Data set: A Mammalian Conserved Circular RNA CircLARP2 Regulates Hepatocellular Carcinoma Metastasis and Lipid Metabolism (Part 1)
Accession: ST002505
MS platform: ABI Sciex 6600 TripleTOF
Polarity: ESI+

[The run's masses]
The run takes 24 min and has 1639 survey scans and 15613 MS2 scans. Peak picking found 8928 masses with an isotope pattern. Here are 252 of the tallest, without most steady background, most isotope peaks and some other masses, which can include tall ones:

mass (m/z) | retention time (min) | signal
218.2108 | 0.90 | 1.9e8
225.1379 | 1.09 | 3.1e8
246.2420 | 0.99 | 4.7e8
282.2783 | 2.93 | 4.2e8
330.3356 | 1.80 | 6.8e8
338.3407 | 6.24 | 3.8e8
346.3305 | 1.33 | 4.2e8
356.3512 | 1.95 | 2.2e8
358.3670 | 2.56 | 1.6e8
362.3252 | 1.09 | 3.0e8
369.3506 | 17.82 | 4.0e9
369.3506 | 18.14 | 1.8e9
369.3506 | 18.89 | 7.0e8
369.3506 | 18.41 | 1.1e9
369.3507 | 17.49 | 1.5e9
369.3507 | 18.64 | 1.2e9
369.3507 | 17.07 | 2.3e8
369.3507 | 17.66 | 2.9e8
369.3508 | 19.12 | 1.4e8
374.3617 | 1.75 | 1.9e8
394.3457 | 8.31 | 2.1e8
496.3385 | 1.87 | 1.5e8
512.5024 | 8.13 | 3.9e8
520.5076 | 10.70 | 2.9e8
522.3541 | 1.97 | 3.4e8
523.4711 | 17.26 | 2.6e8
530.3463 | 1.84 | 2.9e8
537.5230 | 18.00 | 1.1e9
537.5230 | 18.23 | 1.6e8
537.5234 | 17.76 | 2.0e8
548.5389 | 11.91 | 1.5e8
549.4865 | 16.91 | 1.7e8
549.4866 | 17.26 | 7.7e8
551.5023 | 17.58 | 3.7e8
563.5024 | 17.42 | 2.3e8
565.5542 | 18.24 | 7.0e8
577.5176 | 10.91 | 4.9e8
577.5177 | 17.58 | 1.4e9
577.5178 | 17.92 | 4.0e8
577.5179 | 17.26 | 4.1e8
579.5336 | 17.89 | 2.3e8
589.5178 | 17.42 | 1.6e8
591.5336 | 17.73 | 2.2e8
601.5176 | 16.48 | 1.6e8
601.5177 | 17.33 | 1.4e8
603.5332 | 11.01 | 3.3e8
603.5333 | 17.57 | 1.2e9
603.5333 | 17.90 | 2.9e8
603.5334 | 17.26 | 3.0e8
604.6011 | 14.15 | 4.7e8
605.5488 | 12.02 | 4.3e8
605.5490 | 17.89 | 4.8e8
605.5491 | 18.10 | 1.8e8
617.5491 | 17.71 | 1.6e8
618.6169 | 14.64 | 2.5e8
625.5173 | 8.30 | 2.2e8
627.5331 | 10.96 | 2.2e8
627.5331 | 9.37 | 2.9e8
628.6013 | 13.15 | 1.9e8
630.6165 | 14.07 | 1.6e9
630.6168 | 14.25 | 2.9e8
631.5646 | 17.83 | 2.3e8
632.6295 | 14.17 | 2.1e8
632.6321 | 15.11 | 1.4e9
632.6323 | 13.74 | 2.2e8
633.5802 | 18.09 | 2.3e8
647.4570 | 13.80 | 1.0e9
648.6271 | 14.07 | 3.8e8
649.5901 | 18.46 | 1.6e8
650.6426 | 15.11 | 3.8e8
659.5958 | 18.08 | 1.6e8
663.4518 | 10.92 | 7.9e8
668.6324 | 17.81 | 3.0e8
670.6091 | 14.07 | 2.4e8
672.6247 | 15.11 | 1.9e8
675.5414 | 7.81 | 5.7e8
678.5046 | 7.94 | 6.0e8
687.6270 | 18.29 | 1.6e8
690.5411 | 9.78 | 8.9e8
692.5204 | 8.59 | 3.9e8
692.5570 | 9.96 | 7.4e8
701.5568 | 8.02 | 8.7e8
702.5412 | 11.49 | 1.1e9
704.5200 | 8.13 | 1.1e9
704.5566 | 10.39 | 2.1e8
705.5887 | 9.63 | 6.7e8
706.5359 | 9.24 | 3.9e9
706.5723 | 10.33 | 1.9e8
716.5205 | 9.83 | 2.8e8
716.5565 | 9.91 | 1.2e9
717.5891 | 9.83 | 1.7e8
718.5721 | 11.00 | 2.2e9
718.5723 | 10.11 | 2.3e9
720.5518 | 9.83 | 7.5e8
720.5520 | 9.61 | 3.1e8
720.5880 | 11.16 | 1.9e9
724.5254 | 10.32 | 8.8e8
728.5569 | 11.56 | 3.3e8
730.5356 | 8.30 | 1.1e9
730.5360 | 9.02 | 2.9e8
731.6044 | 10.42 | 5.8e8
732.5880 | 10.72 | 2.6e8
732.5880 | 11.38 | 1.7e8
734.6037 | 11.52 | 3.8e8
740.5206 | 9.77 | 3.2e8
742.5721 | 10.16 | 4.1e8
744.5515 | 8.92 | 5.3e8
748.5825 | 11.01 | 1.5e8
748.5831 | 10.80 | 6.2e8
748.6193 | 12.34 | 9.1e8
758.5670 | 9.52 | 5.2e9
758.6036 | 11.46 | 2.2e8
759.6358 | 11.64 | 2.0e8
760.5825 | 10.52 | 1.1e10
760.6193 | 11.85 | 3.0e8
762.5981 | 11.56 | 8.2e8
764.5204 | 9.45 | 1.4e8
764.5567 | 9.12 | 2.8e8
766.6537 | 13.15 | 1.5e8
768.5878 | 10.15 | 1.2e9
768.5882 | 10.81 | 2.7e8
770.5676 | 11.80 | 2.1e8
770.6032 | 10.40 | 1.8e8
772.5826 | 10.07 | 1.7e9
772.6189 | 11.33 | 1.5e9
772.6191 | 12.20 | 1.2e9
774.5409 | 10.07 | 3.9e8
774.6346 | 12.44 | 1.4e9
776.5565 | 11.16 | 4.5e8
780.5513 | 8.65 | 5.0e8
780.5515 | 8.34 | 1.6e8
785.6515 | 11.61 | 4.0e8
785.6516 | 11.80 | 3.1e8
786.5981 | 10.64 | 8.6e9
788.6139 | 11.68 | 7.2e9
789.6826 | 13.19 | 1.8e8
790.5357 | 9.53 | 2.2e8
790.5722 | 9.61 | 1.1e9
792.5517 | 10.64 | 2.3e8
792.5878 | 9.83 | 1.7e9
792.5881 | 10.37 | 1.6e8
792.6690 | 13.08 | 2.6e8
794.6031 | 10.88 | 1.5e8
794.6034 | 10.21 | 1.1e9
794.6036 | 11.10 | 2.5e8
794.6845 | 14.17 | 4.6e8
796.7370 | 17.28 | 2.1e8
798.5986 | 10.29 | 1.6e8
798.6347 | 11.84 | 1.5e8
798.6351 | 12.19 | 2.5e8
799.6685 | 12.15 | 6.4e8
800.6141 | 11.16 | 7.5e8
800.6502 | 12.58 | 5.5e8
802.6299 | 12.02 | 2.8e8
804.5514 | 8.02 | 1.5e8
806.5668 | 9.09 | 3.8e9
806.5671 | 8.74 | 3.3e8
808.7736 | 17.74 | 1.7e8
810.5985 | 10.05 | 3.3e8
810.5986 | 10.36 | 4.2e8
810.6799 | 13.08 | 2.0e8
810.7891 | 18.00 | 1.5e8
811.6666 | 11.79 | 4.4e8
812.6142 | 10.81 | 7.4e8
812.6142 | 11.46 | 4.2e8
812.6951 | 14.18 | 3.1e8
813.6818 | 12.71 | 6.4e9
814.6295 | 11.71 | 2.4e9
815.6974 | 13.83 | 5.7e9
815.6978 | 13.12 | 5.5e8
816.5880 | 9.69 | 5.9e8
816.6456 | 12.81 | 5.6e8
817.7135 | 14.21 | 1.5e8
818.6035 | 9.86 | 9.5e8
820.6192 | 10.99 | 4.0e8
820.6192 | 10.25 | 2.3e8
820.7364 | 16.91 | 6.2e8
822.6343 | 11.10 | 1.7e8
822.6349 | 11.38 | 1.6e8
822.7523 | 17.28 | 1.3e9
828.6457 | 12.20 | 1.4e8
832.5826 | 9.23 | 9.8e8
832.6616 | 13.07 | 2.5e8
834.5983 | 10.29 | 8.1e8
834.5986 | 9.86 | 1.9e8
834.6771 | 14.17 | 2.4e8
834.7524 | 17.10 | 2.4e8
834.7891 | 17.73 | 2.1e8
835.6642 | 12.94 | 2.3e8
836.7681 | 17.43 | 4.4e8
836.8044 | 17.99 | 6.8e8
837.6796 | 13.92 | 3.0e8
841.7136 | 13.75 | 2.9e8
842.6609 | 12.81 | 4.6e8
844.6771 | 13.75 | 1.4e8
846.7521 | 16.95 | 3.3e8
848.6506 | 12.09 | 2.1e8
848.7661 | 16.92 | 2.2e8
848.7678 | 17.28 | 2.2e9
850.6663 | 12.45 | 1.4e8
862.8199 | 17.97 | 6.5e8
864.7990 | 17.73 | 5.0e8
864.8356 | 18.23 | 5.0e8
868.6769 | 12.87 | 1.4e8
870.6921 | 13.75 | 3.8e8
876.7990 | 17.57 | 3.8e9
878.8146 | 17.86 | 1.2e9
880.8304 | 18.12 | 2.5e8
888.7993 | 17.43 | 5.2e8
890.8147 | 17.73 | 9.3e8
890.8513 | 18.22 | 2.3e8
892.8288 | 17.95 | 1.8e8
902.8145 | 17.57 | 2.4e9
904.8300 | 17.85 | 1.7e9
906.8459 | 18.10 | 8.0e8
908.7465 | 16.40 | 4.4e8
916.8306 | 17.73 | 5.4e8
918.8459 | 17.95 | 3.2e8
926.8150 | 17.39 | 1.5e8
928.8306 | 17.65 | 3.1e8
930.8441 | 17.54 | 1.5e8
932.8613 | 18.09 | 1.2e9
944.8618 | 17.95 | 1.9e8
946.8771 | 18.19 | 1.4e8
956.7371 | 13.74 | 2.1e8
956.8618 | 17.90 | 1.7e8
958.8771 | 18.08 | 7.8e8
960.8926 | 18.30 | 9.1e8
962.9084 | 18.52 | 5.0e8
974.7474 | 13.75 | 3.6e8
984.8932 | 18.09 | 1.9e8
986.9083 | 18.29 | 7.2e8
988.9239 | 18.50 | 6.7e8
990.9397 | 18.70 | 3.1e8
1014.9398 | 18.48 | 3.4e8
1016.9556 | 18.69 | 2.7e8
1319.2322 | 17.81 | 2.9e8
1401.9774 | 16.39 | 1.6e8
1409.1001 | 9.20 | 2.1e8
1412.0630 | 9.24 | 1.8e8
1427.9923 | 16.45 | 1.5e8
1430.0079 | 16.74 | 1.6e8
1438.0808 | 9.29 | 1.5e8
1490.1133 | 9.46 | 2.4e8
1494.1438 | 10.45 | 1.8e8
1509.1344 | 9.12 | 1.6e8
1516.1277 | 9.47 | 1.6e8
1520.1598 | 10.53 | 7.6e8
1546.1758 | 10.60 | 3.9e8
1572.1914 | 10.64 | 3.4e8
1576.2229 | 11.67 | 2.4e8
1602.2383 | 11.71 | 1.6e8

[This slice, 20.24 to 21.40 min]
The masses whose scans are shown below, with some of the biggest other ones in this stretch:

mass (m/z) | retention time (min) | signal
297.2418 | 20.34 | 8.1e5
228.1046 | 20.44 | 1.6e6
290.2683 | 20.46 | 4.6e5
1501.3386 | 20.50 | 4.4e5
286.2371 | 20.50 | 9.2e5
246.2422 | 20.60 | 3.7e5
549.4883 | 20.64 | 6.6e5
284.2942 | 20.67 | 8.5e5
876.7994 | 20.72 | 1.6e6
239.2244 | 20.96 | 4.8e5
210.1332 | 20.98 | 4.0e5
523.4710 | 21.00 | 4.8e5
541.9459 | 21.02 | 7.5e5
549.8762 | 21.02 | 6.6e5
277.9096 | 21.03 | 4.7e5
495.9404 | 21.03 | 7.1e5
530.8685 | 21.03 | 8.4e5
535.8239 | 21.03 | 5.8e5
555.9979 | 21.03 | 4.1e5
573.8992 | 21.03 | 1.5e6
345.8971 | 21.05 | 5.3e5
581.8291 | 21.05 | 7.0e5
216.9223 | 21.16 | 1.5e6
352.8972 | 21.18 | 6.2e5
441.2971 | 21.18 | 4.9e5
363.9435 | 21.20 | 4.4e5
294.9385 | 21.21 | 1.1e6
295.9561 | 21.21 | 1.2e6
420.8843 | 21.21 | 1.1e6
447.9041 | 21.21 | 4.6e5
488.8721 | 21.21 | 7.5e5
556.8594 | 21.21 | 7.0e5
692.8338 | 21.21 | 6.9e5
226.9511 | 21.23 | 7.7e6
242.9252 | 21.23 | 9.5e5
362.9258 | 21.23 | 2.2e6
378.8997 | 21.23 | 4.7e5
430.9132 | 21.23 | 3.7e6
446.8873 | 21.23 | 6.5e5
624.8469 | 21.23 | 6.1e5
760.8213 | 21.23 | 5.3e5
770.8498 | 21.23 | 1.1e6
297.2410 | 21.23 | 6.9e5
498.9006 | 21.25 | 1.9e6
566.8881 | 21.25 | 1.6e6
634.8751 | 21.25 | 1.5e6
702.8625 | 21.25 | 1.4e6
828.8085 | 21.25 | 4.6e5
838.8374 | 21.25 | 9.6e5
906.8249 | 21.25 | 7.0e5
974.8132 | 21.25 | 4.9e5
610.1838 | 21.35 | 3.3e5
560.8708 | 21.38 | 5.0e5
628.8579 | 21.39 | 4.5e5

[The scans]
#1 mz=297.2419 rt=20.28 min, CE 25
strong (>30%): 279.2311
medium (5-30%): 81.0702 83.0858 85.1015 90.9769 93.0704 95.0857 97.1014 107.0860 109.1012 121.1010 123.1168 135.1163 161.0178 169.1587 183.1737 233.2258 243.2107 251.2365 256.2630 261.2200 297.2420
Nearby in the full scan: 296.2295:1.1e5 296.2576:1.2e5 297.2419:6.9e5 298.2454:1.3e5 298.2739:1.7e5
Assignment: Ion formula C18H33O3+; adduct and structure open.
Assigned peaks: 81.0702 = C6H9+; 83.0858 = C6H11+; 85.1015 = C6H13+; 93.0704 = C7H9+; 95.0857 = C7H11+; 97.1014 = C7H13+; 107.0860 = C8H11+; 109.1012 = C8H13+; 121.1010 = C9H13+; 123.1168 = C9H15+; 135.1163 = C10H15+; 169.1587 = C11H21O+; 183.1737 = C12H23O+; 233.2258 = C17H29+; 243.2107 = C18H27+; 251.2365 = C17H31O+; 279.2311 = C18H31O2+; 297.2420 = C18H33O3+ (precursor)

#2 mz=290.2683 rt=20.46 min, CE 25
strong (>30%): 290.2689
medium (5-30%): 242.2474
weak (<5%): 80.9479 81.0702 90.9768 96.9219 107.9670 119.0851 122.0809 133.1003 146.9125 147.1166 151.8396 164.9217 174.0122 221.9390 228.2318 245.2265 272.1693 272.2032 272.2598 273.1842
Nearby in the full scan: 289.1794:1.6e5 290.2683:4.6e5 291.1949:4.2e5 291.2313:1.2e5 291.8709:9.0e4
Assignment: Best ion formula, uncertain: C16H36NO3+.

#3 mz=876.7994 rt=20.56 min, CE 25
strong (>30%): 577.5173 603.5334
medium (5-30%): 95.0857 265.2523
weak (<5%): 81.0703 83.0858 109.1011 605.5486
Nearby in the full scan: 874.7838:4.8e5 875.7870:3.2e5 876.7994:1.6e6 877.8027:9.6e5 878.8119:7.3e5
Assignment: Level 3: TG 52:2 | C55H102O6 | [M+NH4]+.
Assigned peaks: 81.0703 = C6H9+; 83.0858 = C6H11+; 95.0857 = C7H11+; 109.1011 = C8H13+; 265.2523 = C18H33O+; 603.5334 = C39H71O4+

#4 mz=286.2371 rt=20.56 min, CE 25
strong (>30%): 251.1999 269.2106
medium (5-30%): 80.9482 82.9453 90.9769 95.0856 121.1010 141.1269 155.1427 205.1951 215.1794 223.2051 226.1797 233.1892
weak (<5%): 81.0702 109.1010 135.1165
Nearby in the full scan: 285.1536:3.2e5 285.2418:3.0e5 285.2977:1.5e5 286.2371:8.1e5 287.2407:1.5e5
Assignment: Ion C16H32NO3+, likely [M+NH4]+ of C16H28O3; structure open.
Assigned peaks: 81.0702 = C6H9+; 95.0856 = C7H11+; 109.1010 = C8H13+; 121.1010 = C9H13+; 135.1165 = C10H15+; 141.1269 = C9H17O+; 155.1427 = C10H19O+; 205.1951 = C15H25+; 215.1794 = C16H23+; 223.2051 = C15H27O+; 226.1797 = C13H24NO2+; 233.1892 = C16H25O+; 251.1999 = C16H27O2+; 269.2106 = C16H29O3+

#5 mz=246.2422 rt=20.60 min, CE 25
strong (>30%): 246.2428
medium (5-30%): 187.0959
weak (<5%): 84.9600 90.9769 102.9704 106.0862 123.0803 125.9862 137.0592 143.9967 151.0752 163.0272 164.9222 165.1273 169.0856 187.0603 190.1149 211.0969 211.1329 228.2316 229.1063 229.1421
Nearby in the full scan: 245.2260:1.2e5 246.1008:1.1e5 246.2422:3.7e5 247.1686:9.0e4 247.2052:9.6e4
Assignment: Best ion formula, uncertain: C14H32NO2+. This spectrum alone may not be enough to confirm it. The spectrum may be mixed.

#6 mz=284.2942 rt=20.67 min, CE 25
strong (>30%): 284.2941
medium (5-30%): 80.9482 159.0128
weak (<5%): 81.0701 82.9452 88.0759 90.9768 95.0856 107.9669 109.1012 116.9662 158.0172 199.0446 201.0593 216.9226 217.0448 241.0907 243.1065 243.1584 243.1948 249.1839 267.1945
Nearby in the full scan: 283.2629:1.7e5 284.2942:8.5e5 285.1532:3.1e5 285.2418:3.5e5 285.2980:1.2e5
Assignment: Best ion formula, uncertain: C18H38NO+.

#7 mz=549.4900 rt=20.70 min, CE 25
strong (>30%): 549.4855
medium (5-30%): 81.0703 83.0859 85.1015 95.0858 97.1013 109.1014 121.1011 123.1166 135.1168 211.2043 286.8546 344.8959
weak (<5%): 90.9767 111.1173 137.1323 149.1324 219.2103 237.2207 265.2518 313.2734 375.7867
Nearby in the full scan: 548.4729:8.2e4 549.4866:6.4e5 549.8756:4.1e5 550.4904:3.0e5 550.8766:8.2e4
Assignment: Low-mass fragments fit 149.1324 C11H17+, 137.1323 C10H17+, 135.1168 C10H15+, 123.1166 C9H15+, 121.1011 C9H13+, 111.1173 C8H15+, 109.1014 C8H13+, 97.1013 C7H13+, 95.0858 C7H11+, 85.1015 C6H13+, 83.0859 C6H11+, 81.0703 C6H9+.

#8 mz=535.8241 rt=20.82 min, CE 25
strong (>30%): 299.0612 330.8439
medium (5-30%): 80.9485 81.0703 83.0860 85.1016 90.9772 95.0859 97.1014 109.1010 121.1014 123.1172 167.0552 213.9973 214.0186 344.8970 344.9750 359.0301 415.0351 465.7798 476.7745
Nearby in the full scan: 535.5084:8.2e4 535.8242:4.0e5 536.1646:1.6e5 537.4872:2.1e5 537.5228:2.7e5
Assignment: Low-mass fragments fit 123.1172 C9H15+, 121.1014 C9H13+, 109.1010 C8H13+, 97.1014 C7H13+, 95.0859 C7H11+, 85.1016 C6H13+, 83.0860 C6H11+, 81.0703 C6H9+.

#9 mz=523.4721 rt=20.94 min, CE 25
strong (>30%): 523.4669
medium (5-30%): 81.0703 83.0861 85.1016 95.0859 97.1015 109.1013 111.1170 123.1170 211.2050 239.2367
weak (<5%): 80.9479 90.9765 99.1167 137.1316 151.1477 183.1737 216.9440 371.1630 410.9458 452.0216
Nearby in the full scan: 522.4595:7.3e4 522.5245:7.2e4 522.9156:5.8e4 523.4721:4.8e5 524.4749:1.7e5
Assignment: Candidate ion formulas, none certain: C33H63O4+ 0.59. Top candidate: [M+H]+ of C33H62O4. Under C33H63O4+: assigned ions: 239.2367 C16H31O+, 211.2050 C14H27O+, 183.1737 C12H23O+, 151.1477 C11H19+, 137.1316 C10H17+, 123.1170 C9H15+, 111.1170 C8H15+, 109.1013 C8H13+, 99.1167 C7H15+, 97.1015 C7H13+, 95.0859 C7H11+, 85.1016 C6H13+, 83.0861 C6H11+, 81.0703 C6H9+.

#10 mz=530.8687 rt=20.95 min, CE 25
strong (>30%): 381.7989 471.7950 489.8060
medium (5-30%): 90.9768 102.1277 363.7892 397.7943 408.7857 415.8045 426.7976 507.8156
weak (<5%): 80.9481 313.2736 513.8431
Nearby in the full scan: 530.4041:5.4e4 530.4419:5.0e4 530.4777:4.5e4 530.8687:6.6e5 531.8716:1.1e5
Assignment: Likely inorganic or metal-containing ion.

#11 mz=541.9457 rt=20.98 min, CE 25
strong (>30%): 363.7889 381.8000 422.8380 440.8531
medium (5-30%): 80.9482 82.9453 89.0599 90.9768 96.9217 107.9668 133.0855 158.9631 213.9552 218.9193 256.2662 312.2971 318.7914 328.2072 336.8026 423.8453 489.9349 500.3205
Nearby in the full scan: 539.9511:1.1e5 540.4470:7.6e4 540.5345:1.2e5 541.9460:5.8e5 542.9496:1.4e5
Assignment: Likely inorganic or metal-containing ion.

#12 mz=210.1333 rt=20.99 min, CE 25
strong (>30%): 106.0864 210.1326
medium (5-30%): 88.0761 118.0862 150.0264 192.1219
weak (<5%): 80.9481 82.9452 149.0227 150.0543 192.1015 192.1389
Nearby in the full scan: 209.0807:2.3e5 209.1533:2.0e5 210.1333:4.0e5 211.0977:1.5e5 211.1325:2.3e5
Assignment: Tentatively bis-tris, OCCN(CCO)C(CO)(CO)CO (C8H19NO5, [M+H]+). Likely class: Organonitrogen compounds.
Assigned peaks: 88.0761 = C4H10NO+; 106.0864 = C4H12NO2+; 118.0862 = C5H12NO2+; 210.1326 = C8H20NO5+ (precursor)
Structure candidates for C8H19NO5 [M+H]+, most likely first: bis-tris, OCCN(CCO)C(CO)(CO)CO 67%; OCCN(CCO)CC(O)C(O)CO (in silico) 3%; other 30%

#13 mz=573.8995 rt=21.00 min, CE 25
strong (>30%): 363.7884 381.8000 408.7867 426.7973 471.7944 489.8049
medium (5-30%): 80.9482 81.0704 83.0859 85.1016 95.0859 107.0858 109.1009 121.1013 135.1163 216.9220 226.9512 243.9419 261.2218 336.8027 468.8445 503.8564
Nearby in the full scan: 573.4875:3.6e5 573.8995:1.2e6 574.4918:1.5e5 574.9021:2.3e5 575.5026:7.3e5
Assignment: Likely inorganic or metal-containing ion. This scan alone may not settle the call.

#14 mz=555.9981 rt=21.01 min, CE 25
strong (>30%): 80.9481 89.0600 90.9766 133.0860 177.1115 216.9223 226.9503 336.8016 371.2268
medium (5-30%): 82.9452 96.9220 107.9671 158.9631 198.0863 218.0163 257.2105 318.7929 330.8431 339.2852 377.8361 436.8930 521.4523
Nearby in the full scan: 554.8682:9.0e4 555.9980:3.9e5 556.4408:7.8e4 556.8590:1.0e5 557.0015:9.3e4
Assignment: Low-mass fragments fit 133.0860 C6H13O3+, 89.0600 C4H9O2+.

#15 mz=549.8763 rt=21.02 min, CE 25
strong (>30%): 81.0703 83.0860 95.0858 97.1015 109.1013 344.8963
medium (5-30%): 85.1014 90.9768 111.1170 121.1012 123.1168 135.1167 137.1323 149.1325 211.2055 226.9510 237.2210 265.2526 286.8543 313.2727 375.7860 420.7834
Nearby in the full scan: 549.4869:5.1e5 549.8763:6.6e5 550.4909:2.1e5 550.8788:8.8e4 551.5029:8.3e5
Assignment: Low-mass fragments fit 149.1325 C11H17+, 137.1323 C10H17+, 135.1167 C10H15+, 123.1168 C9H15+, 121.1012 C9H13+, 111.1170 C8H15+, 109.1013 C8H13+, 97.1015 C7H13+, 95.0858 C7H11+, 85.1014 C6H13+, 83.0860 C6H11+, 81.0703 C6H9+.

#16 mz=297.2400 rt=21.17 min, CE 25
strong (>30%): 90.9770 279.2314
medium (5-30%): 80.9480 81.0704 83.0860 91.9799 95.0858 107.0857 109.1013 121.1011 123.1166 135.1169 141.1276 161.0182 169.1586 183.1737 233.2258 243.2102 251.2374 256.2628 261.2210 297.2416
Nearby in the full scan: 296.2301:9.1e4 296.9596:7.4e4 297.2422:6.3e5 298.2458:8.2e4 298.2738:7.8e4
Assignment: Precursor loses H2O to 279.2314, 3 H2O to 243.2102, CH2O2 + H2O to 233.2258. Low-mass fragments fit 95.0858 C7H11+, 83.0860 C6H11+, 81.0704 C6H9+.

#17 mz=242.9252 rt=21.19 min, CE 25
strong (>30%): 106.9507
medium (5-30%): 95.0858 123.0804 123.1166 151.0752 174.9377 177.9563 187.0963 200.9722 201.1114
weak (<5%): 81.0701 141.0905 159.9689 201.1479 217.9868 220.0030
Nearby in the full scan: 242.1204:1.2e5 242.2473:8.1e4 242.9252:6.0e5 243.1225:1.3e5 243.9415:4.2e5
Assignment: No annotation.

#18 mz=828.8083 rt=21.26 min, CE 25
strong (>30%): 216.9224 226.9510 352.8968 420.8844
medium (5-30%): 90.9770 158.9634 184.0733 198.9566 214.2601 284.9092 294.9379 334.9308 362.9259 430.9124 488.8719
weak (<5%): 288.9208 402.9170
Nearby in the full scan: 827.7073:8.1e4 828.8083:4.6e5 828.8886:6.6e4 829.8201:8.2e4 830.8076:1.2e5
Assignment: Reads as salt cluster ion (C11H11O22ClNa13+).

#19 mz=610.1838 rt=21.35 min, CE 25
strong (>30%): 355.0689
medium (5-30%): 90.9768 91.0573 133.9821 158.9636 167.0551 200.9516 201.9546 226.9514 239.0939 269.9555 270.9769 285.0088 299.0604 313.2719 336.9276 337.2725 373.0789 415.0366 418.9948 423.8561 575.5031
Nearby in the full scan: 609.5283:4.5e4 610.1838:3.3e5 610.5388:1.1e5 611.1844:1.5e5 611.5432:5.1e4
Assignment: Likely siloxane background ion.

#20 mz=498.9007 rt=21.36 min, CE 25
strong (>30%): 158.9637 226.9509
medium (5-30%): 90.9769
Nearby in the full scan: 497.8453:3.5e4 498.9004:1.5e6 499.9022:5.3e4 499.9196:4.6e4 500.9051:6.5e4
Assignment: Likely salt cluster ion.

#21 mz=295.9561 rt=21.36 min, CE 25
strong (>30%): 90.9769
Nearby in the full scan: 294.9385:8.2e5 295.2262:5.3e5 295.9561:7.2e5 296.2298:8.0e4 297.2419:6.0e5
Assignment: Likely inorganic or metal-containing ion.

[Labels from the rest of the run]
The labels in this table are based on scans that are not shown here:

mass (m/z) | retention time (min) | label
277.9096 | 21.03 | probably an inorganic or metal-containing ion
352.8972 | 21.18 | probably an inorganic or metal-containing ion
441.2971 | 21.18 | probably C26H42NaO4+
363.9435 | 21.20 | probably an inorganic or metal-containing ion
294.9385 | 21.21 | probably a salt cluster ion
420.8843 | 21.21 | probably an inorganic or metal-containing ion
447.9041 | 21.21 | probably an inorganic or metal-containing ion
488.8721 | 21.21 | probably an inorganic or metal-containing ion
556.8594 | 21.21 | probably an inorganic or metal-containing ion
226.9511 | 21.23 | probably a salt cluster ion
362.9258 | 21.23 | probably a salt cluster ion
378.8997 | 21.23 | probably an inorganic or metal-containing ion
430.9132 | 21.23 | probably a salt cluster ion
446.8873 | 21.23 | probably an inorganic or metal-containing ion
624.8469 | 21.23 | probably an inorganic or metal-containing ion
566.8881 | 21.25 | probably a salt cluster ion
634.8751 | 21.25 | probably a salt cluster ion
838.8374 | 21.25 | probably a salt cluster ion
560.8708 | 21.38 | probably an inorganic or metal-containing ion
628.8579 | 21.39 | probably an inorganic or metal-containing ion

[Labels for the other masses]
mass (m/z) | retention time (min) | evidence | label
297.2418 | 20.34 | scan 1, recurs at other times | C18H33O3+ (perhaps background, or a peak's tail)
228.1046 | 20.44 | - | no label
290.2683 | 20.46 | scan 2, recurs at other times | tentatively C16H36NO3+ (perhaps background, or a peak's tail)
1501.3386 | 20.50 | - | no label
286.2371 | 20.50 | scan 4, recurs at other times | probably C16H28O3 [M+NH4]+ (perhaps background, or a peak's tail)
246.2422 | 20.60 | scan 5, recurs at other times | tentatively C14H32NO2+ (the spectrum may be mixed) (perhaps background, or a peak's tail)
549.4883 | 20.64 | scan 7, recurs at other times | no label (perhaps background, or a peak's tail)
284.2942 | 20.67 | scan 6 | tentatively C18H38NO+
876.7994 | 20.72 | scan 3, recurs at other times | TG 52:2, C55H102O6 [M+NH4]+ (perhaps background, or a peak's tail)
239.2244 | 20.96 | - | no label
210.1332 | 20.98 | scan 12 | tentatively bis-tris, C8H19NO5 [M+H]+, usually a lab contaminant
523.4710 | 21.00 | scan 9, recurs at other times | no label (perhaps background, or a peak's tail)
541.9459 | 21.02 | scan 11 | probably an inorganic or metal-containing ion
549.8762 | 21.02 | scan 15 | no label
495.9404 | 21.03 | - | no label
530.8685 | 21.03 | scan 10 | probably an inorganic or metal-containing ion
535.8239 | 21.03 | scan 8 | no label
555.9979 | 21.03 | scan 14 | no label
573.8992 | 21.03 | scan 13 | probably an inorganic or metal-containing ion
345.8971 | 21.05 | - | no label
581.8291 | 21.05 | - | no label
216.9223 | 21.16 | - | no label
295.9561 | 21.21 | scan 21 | probably an inorganic or metal-containing ion
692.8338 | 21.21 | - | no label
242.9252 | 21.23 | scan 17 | no label
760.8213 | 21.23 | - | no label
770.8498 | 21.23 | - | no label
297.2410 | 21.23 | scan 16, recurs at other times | no label (perhaps background, or a peak's tail)
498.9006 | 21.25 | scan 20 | probably a salt cluster ion
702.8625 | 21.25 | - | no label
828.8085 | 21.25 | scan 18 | probably a salt cluster ion
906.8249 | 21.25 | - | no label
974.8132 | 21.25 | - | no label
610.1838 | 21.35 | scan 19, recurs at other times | probably a siloxane background ion (perhaps background, or a peak's tail)